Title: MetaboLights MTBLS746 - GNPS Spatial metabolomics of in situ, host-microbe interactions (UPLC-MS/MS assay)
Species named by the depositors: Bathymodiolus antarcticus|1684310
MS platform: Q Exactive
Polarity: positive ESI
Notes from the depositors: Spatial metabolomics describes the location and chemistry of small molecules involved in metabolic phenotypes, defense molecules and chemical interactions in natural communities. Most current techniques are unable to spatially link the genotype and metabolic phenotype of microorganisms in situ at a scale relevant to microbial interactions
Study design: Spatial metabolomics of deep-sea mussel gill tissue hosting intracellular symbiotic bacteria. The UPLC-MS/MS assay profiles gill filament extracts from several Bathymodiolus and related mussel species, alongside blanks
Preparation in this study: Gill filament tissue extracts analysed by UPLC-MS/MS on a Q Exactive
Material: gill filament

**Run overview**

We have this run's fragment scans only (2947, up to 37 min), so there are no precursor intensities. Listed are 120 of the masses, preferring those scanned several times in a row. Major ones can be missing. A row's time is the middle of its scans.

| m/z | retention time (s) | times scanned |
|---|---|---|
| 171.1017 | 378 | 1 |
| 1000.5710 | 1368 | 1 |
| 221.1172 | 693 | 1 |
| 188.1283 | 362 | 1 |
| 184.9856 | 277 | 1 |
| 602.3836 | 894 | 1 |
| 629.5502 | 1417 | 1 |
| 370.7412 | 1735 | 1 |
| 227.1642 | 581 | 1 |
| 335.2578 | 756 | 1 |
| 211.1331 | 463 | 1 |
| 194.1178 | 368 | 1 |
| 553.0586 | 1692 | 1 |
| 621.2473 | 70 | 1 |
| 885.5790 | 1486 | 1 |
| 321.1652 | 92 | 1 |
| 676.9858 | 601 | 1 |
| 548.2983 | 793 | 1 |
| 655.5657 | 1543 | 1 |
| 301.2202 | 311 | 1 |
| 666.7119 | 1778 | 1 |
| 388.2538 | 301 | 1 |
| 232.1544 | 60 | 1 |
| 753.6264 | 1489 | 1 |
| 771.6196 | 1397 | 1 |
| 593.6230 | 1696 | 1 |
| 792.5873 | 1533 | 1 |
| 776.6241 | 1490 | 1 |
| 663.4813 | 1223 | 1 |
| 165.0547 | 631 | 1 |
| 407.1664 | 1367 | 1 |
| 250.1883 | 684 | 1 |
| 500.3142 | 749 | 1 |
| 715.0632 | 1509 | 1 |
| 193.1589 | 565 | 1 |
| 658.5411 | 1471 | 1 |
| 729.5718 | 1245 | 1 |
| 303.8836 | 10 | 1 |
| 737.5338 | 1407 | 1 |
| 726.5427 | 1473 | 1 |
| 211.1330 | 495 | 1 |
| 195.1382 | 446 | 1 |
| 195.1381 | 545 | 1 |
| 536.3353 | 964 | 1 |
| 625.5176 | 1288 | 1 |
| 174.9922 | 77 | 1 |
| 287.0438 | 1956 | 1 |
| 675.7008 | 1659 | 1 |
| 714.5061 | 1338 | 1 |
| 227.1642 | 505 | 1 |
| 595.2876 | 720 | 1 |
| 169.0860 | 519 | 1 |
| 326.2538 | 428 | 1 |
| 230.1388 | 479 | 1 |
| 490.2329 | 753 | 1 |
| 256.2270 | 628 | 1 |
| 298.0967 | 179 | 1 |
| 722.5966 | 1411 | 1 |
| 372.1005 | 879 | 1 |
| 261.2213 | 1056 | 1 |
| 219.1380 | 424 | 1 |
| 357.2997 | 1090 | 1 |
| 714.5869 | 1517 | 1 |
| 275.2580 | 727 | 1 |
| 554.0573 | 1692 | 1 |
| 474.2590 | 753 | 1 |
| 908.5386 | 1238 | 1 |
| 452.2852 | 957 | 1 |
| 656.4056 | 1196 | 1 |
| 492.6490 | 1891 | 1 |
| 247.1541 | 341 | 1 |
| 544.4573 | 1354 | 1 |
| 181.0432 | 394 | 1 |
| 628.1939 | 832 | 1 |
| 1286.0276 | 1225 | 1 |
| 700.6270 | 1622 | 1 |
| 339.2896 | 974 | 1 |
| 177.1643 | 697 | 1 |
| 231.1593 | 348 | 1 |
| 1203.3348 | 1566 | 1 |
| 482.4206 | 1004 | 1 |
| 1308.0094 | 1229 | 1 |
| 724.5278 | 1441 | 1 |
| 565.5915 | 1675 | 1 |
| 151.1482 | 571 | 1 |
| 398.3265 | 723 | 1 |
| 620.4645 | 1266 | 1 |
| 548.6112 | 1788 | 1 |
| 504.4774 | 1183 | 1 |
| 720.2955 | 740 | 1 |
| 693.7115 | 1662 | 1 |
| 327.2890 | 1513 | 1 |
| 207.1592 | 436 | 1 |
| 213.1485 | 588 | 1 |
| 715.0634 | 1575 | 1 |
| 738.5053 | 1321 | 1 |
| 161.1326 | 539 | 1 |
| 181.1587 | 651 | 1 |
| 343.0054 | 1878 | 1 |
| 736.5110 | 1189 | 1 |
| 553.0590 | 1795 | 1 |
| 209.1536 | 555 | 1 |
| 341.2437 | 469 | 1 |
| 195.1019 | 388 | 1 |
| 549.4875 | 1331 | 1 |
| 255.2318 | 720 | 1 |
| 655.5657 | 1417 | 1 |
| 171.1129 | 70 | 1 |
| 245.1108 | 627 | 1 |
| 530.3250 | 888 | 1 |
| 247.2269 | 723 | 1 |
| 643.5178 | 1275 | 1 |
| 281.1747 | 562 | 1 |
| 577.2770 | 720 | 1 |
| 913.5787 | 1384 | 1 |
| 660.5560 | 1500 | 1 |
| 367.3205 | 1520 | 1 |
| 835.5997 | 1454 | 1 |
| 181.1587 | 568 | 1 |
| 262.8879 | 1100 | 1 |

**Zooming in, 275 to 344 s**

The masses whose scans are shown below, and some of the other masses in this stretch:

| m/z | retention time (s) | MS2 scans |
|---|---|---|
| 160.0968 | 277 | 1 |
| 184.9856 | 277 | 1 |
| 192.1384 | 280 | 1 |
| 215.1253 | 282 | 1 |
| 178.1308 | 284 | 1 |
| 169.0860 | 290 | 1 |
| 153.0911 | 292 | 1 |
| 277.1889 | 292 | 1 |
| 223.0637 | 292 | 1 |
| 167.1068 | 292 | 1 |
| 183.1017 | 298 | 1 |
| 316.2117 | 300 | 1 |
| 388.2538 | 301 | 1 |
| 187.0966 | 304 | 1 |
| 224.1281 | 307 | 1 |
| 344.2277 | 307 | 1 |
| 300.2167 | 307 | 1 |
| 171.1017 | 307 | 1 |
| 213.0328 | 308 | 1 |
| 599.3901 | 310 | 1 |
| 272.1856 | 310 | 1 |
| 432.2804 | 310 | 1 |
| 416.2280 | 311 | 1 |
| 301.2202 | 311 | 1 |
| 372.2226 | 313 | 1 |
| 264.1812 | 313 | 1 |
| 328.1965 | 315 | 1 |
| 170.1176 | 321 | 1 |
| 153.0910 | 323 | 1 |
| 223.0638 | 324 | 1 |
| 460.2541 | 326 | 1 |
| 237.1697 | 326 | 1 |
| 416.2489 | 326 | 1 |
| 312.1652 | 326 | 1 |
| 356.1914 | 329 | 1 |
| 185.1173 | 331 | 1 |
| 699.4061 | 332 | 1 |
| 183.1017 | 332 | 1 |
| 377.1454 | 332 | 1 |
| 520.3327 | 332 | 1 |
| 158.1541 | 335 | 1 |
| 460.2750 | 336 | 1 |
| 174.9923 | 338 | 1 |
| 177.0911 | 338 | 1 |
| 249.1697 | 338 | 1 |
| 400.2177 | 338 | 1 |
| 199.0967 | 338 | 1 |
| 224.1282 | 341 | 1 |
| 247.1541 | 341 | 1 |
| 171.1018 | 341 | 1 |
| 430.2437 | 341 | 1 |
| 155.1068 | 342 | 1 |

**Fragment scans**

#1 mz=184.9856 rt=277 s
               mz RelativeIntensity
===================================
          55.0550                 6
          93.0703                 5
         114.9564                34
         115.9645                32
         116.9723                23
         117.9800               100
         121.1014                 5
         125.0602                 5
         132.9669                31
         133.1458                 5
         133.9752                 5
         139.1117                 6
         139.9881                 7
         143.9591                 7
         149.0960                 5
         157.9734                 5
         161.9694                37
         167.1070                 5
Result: Reads as inorganic or metal-containing ion. Confidence 0.80.

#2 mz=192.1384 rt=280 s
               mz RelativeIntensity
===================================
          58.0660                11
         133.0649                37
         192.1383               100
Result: Composition C12H18NO+; not identified further. Confidence 0.91.
Annotated peaks:
m/z 192.1383 C12H18NO+ (precursor)
m/z 133.0649 C9H9O+ loss of C3H9N
m/z 58.0660 C3H8N+

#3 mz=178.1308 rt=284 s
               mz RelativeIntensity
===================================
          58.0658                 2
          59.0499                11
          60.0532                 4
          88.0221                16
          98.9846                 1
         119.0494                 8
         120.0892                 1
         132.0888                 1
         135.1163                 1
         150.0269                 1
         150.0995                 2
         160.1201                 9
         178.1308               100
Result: Precursor loses H2O to 160.1201, C2H4 to 150.0995. By mass alone: 58.0658 C3H8N+. No formula scored well. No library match.

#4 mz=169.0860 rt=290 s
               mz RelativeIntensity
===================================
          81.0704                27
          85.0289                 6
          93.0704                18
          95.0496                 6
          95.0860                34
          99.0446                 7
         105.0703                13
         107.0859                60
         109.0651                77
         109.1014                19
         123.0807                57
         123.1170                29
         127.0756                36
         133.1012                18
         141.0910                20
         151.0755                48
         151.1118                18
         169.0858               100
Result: Composition C9H13O3+; not identified further. Confidence 1.00.
Annotated peaks:
m/z 169.0858 C9H13O3+ (precursor)
m/z 151.0755 C9H11O2+ loss of H2O
m/z 141.0910 C8H13O2+ loss of CO
m/z 127.0756 C7H11O2+ loss of C2H2O
m/z 123.0807 C8H11O+ loss of CH2O2
m/z 109.0651 C7H9O+ loss of C2H4O2
m/z 107.0859 C8H11+ loss of CH2O3
m/z 105.0703 C8H9+ loss of CH2O2 + H2O
m/z 99.0446 C5H7O2+ loss of C4H6O
m/z 95.0860 C7H11+ loss of C2H2O3
m/z 95.0496 C6H7O+ loss of C3H6O2
m/z 93.0704 C7H9+ loss of C2H4O3
m/z 85.0289 C4H5O2+ loss of C5H8O
m/z 81.0704 C6H9+ loss of C3H4O3

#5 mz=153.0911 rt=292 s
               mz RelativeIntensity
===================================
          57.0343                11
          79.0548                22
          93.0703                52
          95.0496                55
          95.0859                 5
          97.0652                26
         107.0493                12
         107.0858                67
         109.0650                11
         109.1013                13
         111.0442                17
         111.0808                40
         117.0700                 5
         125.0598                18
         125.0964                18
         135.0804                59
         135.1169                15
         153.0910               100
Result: Composition C9H13O2+; not identified further. Confidence 1.00.
Annotated peaks:
m/z 153.0910 C9H13O2+ (precursor)
m/z 135.0804 C9H11O+ loss of H2O
m/z 125.0964 C8H13O+ loss of CO
m/z 125.0598 C7H9O2+ loss of C2H4
m/z 117.0700 C9H9+ loss of 2 H2O
m/z 111.0808 C7H11O+ loss of C2H2O
m/z 111.0442 C6H7O2+ loss of C3H6
m/z 109.1013 C8H13+ loss of CO2
m/z 109.0650 C7H9O+ loss of C2H4O
m/z 107.0858 C8H11+ loss of CH2O2
m/z 107.0493 C7H7O+ loss of C2H6O
m/z 97.0652 C6H9O+ loss of C3H4O
m/z 95.0859 C7H11+ loss of C2H2O2
m/z 95.0496 C6H7O+ loss of C3H6O
m/z 93.0703 C7H9+ loss of C2H4O2
m/z 79.0548 C6H7+ loss of C3H6O2
m/z 57.0343 C3H5O+ loss of C6H8O

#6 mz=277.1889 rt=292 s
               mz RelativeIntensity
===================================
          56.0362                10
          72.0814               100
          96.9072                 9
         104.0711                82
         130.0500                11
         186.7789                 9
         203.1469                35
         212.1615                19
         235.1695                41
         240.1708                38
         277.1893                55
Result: By mass alone: 130.0500 C5H8NO3+, 104.0711 C4H10NO2+, 72.0814 C4H10N+. No formula scored well. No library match.

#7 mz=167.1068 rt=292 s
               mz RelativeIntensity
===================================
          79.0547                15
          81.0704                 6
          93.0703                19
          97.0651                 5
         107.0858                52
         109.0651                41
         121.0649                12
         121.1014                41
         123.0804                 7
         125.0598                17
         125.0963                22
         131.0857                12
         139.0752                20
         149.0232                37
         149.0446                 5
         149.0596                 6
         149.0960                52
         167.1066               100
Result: Composition C10H15O2+; not identified further. Confidence 1.00.
Annotated peaks:
m/z 167.1066 C10H15O2+ (precursor)
m/z 149.0960 C10H13O+ loss of H2O
m/z 139.0752 C8H11O2+ loss of C2H4
m/z 131.0857 C10H11+ loss of 2 H2O
m/z 125.0963 C8H13O+ loss of C2H2O
m/z 125.0598 C7H9O2+ loss of C3H6
m/z 123.0804 C8H11O+ loss of C2H4O
m/z 121.1014 C9H13+ loss of CH2O2
m/z 121.0649 C8H9O+ loss of C2H6O
m/z 109.0651 C7H9O+ loss of C3H6O
m/z 107.0858 C8H11+ loss of C2H4O2
m/z 97.0651 C6H9O+ loss of C4H6O
m/z 93.0703 C7H9+ loss of C3H6O2
m/z 81.0704 C6H9+ loss of C4H6O2
m/z 79.0547 C6H7+ loss of C4H8O2

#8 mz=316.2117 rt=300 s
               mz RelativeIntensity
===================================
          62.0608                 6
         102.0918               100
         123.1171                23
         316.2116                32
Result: C16H30NO5+; most likely C16H29NO5 as [M+H]+. No structure assigned. Confidence 0.91.
Annotated peaks:
m/z 316.2116 C16H30NO5+ (precursor)
m/z 123.1171 C9H15+
m/z 102.0918 C5H12NO+
m/z 62.0608 C2H8NO+
Structure candidates for C16H29NO5 [M+H]+, most likely first:
COC(=O)CCC(=O)OCCN1C(C)(C)CC(O)CC1(C)C (11%)
CC1(C)CC(OC(=O)CCCC(=O)O)CC(C)(C)N1CCO (in silico) (3%)
COC(=O)CCC(=O)OC1CC(C)(C)N(CCO)C(C)(C)C1 (in silico) (3%)
other (83%)

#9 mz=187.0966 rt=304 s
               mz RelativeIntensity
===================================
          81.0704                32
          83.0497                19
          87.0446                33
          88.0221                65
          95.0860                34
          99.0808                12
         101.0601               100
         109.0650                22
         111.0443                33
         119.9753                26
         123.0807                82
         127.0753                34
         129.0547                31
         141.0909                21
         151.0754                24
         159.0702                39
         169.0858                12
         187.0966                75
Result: Composition C9H15O4+; not identified further. Confidence 0.99.
Annotated peaks:
m/z 187.0966 C9H15O4+ (precursor)
m/z 169.0858 C9H13O3+ loss of H2O
m/z 151.0754 C9H11O2+ loss of 2 H2O
m/z 141.0909 C8H13O2+ loss of CH2O2
m/z 129.0547 C6H9O3+ loss of C3H6O
m/z 127.0753 C7H11O2+ loss of C2H4O2
m/z 123.0807 C8H11O+ loss of CH2O2 + H2O
m/z 111.0443 C6H7O2+ loss of C3H8O2
m/z 109.0650 C7H9O+ loss of C2H6O3
m/z 101.0601 C5H9O2+ loss of C4H6O2
m/z 99.0808 C6H11O+ loss of C3H4O3
m/z 95.0860 C7H11+ loss of C2H4O4
m/z 87.0446 C4H7O2+
m/z 83.0497 C5H7O+
m/z 81.0704 C6H9+
Structure candidates for C9H14O4 [M+H]+, most likely first:
6-oxo-6-prop-2-enoxyhexanoic acid, C=CCOC(=O)CCCCC(=O)O (14%)
2-methyl-1,4-dioxecane-5,10-dione, CC1COC(=O)CCCCC(=O)O1 (8%)
other (78%)

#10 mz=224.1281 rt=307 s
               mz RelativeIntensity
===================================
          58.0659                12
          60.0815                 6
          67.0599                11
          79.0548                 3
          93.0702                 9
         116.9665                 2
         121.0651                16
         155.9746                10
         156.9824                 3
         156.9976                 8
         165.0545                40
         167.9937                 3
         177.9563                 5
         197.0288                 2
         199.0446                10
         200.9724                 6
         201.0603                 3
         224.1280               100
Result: Composition C12H18NO3+; not identified further. Confidence 0.97.
Annotated peaks:
m/z 224.1280 C12H18NO3+ (precursor)
m/z 165.0545 C9H9O3+ loss of C3H9N
m/z 121.0651 C8H9O+
m/z 93.0702 C7H9+
m/z 79.0548 C6H7+
m/z 60.0815 C3H10N+
m/z 58.0659 C3H8N+

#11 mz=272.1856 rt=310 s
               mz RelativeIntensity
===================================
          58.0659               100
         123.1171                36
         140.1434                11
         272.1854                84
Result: C14H26NO4+; most likely C14H25NO4 as [M+H]+. No structure assigned. Confidence 0.98. Class: Fatty Acyls.
Annotated peaks:
m/z 272.1854 C14H26NO4+ (precursor)
m/z 140.1434 C9H18N+
m/z 123.1171 C9H15+
m/z 58.0659 C3H8N+
Structure candidates for C14H25NO4 [M+H]+, most likely first:
COC(=O)CCC(=O)OC1CC(C)(C)NC(C)(C)C1 (25%)
CC1(C)CC(OC(=O)CCCC(=O)O)CC(C)(C)N1 (23%)
CC(CC(=O)OC1CC(C)(C)NC(C)(C)C1)C(=O)O (4%)
other (48%)

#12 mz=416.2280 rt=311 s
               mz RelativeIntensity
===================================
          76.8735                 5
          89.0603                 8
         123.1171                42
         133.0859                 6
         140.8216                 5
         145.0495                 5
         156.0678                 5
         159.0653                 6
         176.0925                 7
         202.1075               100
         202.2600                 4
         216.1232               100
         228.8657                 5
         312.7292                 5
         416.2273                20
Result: C20H34NO8+; most likely C20H33NO8 as [M+H]+. No structure assigned. Confidence 0.92.
Annotated peaks:
m/z 416.2273 C20H34NO8+ (precursor)
m/z 216.1232 C10H18NO4+
m/z 202.1075 C9H16NO4+
m/z 176.0925 C7H14NO4+
m/z 159.0653 C7H11O4+
m/z 145.0495 C6H9O4+
m/z 133.0859 C6H13O3+
m/z 123.1171 C9H15+
m/z 89.0603 C4H9O2+

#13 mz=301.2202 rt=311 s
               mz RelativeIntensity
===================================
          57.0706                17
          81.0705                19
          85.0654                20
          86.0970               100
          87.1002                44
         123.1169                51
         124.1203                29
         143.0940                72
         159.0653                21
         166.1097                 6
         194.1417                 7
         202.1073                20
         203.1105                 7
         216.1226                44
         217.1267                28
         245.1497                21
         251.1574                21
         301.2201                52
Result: By mass alone: 123.1169 C9H15+, 86.0970 C5H12N+, 85.0654 C5H9O+, 81.0705 C6H9+, 57.0706 C4H9+. No formula scored well. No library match.

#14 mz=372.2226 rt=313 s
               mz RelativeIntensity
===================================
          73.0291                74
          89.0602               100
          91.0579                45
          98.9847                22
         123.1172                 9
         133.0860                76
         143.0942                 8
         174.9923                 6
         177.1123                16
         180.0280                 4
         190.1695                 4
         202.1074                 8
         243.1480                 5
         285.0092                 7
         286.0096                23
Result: C15H34NO9+; most likely C15H30O9 as [M+NH4]+. No structure assigned. Confidence 0.78.
Annotated peaks:
m/z 202.1074 C9H16NO4+
m/z 177.1123 C8H17O4+
m/z 133.0860 C6H13O3+
m/z 123.1172 C9H15+
m/z 89.0602 C4H9O2+
m/z 73.0291 C3H5O2+
Structure candidates for C15H30O9 [M+NH4]+, most likely first:
O=C(O)CCOCCOCCOCCOCCOCCOCCO (25%)
O=COCCOCCOCCOCCOCCOCCOCCO (in silico) (10%)
other (65%)

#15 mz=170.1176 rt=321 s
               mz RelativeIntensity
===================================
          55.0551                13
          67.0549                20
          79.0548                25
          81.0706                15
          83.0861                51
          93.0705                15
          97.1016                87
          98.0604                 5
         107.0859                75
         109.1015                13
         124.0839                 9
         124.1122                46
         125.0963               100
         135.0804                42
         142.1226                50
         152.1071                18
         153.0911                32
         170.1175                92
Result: Composition C9H16NO2+; not identified further. Confidence 1.00.
Annotated peaks:
m/z 170.1175 C9H16NO2+ (precursor)
m/z 153.0911 C9H13O2+ loss of NH3
m/z 152.1071 C9H14NO+ loss of H2O
m/z 142.1226 C8H16NO+ loss of CO
m/z 135.0804 C9H11O+ loss of H2O + NH3
m/z 125.0963 C8H13O+ loss of CH3NO
m/z 124.1122 C8H14N+ loss of CH2O2
m/z 109.1015 C8H13+ loss of CH3NO2
m/z 107.0859 C8H11+ loss of CH5NO2
m/z 98.0604 C5H8NO+ loss of C4H8O
m/z 97.1016 C7H13+ loss of C2H3NO2
m/z 93.0705 C7H9+ loss of C2H7NO2
m/z 83.0861 C6H11+ loss of C3H5NO2
m/z 81.0706 C6H9+ loss of C3H7NO2
m/z 79.0548 C6H7+ loss of C3H9NO2
m/z 67.0549 C5H7+
m/z 55.0551 C4H7+
Structure candidates for C9H17NO3 [M+H-H2O]+, most likely first:
9-amino-9-oxononanoic acid, NC(=O)CCCCCCCC(=O)O (10%)
other (90%)

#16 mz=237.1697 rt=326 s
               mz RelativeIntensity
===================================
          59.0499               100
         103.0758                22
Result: C11H25O5+; most likely C11H24O5 as [M+H]+. No structure assigned. Confidence 0.97. Class: Organooxygen compounds.
Annotated peaks:
m/z 103.0758 C5H11O2+
m/z 59.0499 C3H7O+

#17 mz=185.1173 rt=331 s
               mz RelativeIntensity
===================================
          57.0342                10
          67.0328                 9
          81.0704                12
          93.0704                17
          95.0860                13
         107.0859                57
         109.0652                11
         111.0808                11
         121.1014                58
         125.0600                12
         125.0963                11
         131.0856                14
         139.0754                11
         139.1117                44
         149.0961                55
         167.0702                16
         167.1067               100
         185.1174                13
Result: C10H17O3+; most likely C10H16O3 as [M+H]+. No structure assigned. Confidence 0.83.
Annotated peaks:
m/z 185.1174 C10H17O3+ (precursor)
m/z 167.1067 C10H15O2+ loss of H2O
m/z 149.0961 C10H13O+ loss of 2 H2O
m/z 139.1117 C9H15O+ loss of CH2O2
m/z 139.0754 C8H11O2+ loss of C2H6O
m/z 131.0856 C10H11+ loss of 3 H2O
m/z 125.0963 C8H13O+ loss of C2H4O2
m/z 125.0600 C7H9O2+ loss of C3H8O
m/z 121.1014 C9H13+ loss of CH2O2 + H2O
m/z 111.0808 C7H11O+ loss of C3H6O2
m/z 109.0652 C7H9O+ loss of C3H8O2
m/z 107.0859 C8H11+ loss of C2H6O3
m/z 95.0860 C7H11+ loss of C3H6O3
m/z 93.0704 C7H9+ loss of C3H8O3
m/z 81.0704 C6H9+
m/z 57.0342 C3H5O+

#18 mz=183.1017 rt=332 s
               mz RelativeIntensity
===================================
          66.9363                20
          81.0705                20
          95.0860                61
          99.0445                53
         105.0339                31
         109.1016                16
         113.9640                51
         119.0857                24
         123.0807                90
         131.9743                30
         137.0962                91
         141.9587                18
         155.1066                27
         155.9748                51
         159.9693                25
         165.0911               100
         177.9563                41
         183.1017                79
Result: Composition C10H15O3+; not identified further. Confidence 1.00.
Annotated peaks:
m/z 183.1017 C10H15O3+ (precursor)
m/z 165.0911 C10H13O2+ loss of H2O
m/z 155.1066 C9H15O2+ loss of CO
m/z 137.0962 C9H13O+ loss of CH2O2
m/z 123.0807 C8H11O+ loss of C2H4O2
m/z 119.0857 C9H11+ loss of CH2O2 + H2O
m/z 109.1016 C8H13+ loss of C2H2O3
m/z 105.0339 C7H5O+
m/z 99.0445 C5H7O2+ loss of C5H8O
m/z 95.0860 C7H11+ loss of C3H4O3
m/z 81.0705 C6H9+

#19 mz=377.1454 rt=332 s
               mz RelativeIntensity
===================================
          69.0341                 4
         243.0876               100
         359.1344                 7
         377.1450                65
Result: C17H20N4O6, seen as [M+H]+. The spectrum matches Riboflavin, Cc1cc2nc3c(=O)[nH]c(=O)nc-3n(CC(O)C(O)C(O)CO)c2cc1C (MSI level 2).
Annotated peaks:
m/z 377.1450 C17H21N4O6+ (precursor)
m/z 69.0341 C4H5O+

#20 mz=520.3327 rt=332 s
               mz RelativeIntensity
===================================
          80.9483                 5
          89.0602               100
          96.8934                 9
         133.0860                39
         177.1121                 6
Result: undecaethylene glycol, OCCOCCOCCOCCOCCOCCOCCOCCOCCOCCOCCO; C22H46O12, [M+NH4]+. No standard was run. Confidence 0.94. Class: Organooxygen compounds.
Annotated peaks:
m/z 177.1121 C8H17O4+
m/z 133.0860 C6H13O3+
m/z 89.0602 C4H9O2+
Structure candidates for C22H46O12 [M+NH4]+, most likely first:
undecaethylene glycol, OCCOCCOCCOCCOCCOCCOCCOCCOCCOCCOCCO (94%)
other (6%)

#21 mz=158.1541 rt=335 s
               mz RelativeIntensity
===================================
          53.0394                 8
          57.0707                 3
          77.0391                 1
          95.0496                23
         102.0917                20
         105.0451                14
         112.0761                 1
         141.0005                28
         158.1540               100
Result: C9H20NO+; most likely C9H19NO as [M+H]+. No structure assigned.

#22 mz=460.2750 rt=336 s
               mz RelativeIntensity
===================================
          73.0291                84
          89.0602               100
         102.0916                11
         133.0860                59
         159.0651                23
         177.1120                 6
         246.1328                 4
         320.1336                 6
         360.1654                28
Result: C19H42NO11+; most likely C19H38O11 as [M+NH4]+. No structure assigned. Confidence 0.93. Class: Carboxylic acids and derivatives.
Annotated peaks:
m/z 177.1120 C8H17O4+
m/z 159.0651 C7H11O4+
m/z 133.0860 C6H13O3+
m/z 89.0602 C4H9O2+
m/z 73.0291 C3H5O2+
Structure candidates for C19H38O11 [M+NH4]+, most likely first:
O=COCCOCCOCCOCCOCCOCCOCCOCCOCCO (in silico) (21%)
other (79%)

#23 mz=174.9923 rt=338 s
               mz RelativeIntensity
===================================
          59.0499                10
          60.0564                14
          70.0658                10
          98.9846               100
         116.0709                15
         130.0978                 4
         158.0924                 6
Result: No formula scored well. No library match.

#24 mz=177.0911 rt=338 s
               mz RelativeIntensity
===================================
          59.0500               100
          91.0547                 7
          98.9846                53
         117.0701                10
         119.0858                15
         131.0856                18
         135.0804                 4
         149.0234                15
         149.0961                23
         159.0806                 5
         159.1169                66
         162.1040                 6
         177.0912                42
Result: Composition C11H13O2+; not identified further. Confidence 1.00.
Annotated peaks:
m/z 177.0912 C11H13O2+ (precursor)
m/z 159.0806 C11H11O+ loss of H2O
m/z 149.0961 C10H13O+ loss of CO
m/z 135.0804 C9H11O+ loss of C2H2O
m/z 131.0856 C10H11+ loss of CH2O2
m/z 119.0858 C9H11+ loss of C2H2O2
m/z 117.0701 C9H9+ loss of C2H4O2
m/z 91.0547 C7H7+ loss of C4H6O2
m/z 59.0500 C3H7O+
Structure candidates for C11H12O2 [M+H]+, most likely first:
Cinnamyl acetate, CC(=O)OCC=Cc1ccccc1 (19%)
other (81%)

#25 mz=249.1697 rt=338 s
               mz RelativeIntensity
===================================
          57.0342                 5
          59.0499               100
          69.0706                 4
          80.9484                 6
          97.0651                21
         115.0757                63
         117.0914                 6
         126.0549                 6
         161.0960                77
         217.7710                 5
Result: C12H25O5+; most likely C12H24O5 as [M+H]+. No structure assigned. Confidence 0.94.
Annotated peaks:
m/z 161.0960 C11H13O+
m/z 117.0914 C6H13O2+
m/z 115.0757 C6H11O2+
m/z 97.0651 C6H9O+
m/z 69.0706 C5H9+
m/z 59.0499 C3H7O+
m/z 57.0342 C3H5O+

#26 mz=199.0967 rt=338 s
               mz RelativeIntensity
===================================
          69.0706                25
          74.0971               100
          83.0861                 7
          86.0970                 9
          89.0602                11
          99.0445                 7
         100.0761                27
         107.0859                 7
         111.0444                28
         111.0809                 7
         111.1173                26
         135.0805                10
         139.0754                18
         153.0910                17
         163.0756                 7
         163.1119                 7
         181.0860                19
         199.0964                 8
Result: C10H15O4+; most likely C10H14O4 as [M+H]+. No structure assigned. Confidence 0.77.
Annotated peaks:
m/z 199.0964 C10H15O4+ (precursor)
m/z 181.0860 C10H13O3+ loss of H2O
m/z 163.0756 C10H11O2+ loss of 2 H2O
m/z 153.0910 C9H13O2+ loss of CH2O2
m/z 139.0754 C8H11O2+ loss of C2H4O2
m/z 135.0805 C9H11O+ loss of CH2O2 + H2O
m/z 111.1173 C8H15+ loss of C2O4
m/z 111.0809 C7H11O+ loss of C3H4O3
m/z 111.0444 C6H7O2+ loss of C4H8O2
m/z 107.0859 C8H11+ loss of C2H4O4
m/z 99.0445 C5H7O2+
m/z 89.0602 C4H9O2+
m/z 83.0861 C6H11+
m/z 69.0706 C5H9+

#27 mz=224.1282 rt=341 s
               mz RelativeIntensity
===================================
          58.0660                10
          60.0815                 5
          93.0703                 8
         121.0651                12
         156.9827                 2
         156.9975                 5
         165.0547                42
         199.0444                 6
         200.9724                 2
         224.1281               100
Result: Composition C12H18NO3+; not identified further. Confidence 1.00.
Annotated peaks:
m/z 224.1281 C12H18NO3+ (precursor)
m/z 165.0547 C9H9O3+ loss of C3H9N
m/z 121.0651 C8H9O+
m/z 93.0703 C7H9+
m/z 60.0815 C3H10N+
m/z 58.0660 C3H8N+

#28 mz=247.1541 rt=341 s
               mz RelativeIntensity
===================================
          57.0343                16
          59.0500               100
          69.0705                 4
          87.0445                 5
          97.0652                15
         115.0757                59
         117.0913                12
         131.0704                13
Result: C12H23O5+; most likely C12H22O5 as [M+H]+. No structure assigned. Confidence 0.73.
Annotated peaks:
m/z 131.0704 C6H11O3+
m/z 117.0913 C6H13O2+
m/z 115.0757 C6H11O2+
m/z 97.0652 C6H9O+
m/z 87.0445 C4H7O2+
m/z 69.0705 C5H9+
m/z 59.0500 C3H7O+
m/z 57.0343 C3H5O+

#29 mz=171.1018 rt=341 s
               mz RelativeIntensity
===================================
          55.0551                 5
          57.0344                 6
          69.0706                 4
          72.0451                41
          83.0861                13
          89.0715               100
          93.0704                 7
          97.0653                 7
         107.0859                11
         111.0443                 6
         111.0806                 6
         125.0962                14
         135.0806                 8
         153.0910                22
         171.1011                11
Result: C9H15O3+; most likely C9H14O3 as [M+H]+. No structure assigned.

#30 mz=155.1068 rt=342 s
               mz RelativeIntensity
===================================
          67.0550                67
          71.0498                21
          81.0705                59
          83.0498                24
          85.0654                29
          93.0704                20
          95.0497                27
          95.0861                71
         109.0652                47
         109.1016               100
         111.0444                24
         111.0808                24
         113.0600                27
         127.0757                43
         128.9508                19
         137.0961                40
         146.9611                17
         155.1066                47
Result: C9H15O2+; most likely C9H14O2 as [M+H]+. No structure assigned. Confidence 0.81.
Annotated peaks:
m/z 155.1066 C9H15O2+ (precursor)
m/z 137.0961 C9H13O+ loss of H2O
m/z 127.0757 C7H11O2+ loss of C2H4
m/z 113.0600 C6H9O2+ loss of C3H6
m/z 111.0808 C7H11O+ loss of C2H4O
m/z 111.0444 C6H7O2+ loss of C3H8
m/z 109.1016 C8H13+ loss of CH2O2
m/z 109.0652 C7H9O+ loss of C2H6O
m/z 95.0861 C7H11+ loss of C2H4O2
m/z 95.0497 C6H7O+ loss of C3H8O
m/z 93.0704 C7H9+ loss of C2H6O2
m/z 85.0654 C5H9O+ loss of C4H6O
m/z 83.0498 C5H7O+ loss of C4H8O
m/z 81.0705 C6H9+ loss of C3H6O2
m/z 71.0498 C4H7O+ loss of C5H8O
m/z 67.0550 C5H7+ loss of C4H8O2
Structure candidates for C9H14O2 [M+H]+, most likely first:
5-pent-1-enyloxolan-2-one, CCCC=CC1CCC(=O)O1 (10%)
other (90%)

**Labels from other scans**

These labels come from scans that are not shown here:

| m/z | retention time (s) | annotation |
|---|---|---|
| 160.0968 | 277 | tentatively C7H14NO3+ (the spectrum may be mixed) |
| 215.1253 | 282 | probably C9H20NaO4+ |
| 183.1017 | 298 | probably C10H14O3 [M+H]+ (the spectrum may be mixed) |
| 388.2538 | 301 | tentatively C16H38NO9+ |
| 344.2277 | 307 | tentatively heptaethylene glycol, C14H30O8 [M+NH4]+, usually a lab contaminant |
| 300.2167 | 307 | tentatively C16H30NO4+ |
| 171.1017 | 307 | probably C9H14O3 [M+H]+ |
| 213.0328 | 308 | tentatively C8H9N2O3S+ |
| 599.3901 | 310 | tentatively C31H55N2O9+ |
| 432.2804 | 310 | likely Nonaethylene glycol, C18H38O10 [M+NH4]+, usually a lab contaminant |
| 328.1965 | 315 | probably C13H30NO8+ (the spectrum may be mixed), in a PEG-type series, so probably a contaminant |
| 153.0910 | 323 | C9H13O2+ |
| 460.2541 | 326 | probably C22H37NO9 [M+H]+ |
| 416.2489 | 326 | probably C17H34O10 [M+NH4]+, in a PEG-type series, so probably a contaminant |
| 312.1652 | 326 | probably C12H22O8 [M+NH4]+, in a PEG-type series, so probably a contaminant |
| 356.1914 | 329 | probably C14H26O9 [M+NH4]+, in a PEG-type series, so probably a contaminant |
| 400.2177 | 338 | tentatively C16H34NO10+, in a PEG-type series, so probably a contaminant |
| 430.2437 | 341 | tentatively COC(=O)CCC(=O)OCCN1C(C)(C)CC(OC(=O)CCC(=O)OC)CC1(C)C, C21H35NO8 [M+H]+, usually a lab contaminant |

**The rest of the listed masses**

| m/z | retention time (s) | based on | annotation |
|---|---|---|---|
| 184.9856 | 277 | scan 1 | probably an inorganic or metal-containing ion |
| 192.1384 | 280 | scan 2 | C12H18NO+ |
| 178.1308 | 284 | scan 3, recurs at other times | not assigned (perhaps background, or a peak's tail) |
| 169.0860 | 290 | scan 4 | C9H13O3+ |
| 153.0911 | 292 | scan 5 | C9H13O2+ |
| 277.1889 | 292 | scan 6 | not assigned |
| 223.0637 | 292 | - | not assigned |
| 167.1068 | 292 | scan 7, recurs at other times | C10H15O2+ (perhaps background, or a peak's tail) |
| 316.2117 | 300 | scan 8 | probably C16H29NO5 [M+H]+ |
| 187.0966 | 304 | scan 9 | C9H15O4+ |
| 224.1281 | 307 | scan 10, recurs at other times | C12H18NO3+ (perhaps background, or a peak's tail) |
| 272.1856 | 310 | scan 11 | probably C14H25NO4 [M+H]+ |
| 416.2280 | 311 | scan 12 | probably C20H33NO8 [M+H]+ |
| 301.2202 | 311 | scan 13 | not assigned |
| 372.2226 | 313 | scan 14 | probably C15H30O9 [M+NH4]+, in a PEG-type series, so probably a contaminant |
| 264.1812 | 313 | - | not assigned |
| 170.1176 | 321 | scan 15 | C9H16NO2+ |
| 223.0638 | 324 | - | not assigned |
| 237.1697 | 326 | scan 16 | probably C11H24O5 [M+H]+ |
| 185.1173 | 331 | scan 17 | probably C10H16O3 [M+H]+ |
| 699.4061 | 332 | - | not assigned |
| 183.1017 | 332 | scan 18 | C10H15O3+ |
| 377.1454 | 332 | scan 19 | putatively Riboflavin, C17H20N4O6 [M+H]+ |
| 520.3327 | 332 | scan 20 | undecaethylene glycol, C22H46O12 [M+NH4]+, usually a lab contaminant |
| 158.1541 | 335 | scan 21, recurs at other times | probably C9H19NO [M+H]+ (perhaps background, or a peak's tail) |
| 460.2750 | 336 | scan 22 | probably C19H38O11 [M+NH4]+, in a PEG-type series, so probably a contaminant |
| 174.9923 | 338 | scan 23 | not assigned |
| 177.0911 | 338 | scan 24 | C11H13O2+ |
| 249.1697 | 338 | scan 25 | probably C12H24O5 [M+H]+ |
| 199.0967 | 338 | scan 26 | probably C10H14O4 [M+H]+ |
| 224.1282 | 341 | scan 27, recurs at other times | C12H18NO3+ (perhaps background, or a peak's tail) |
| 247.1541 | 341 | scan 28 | probably C12H22O5 [M+H]+ |
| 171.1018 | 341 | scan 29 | probably C9H14O3 [M+H]+ |
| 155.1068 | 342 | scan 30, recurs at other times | probably C9H14O2 [M+H]+ (perhaps background, or a peak's tail) |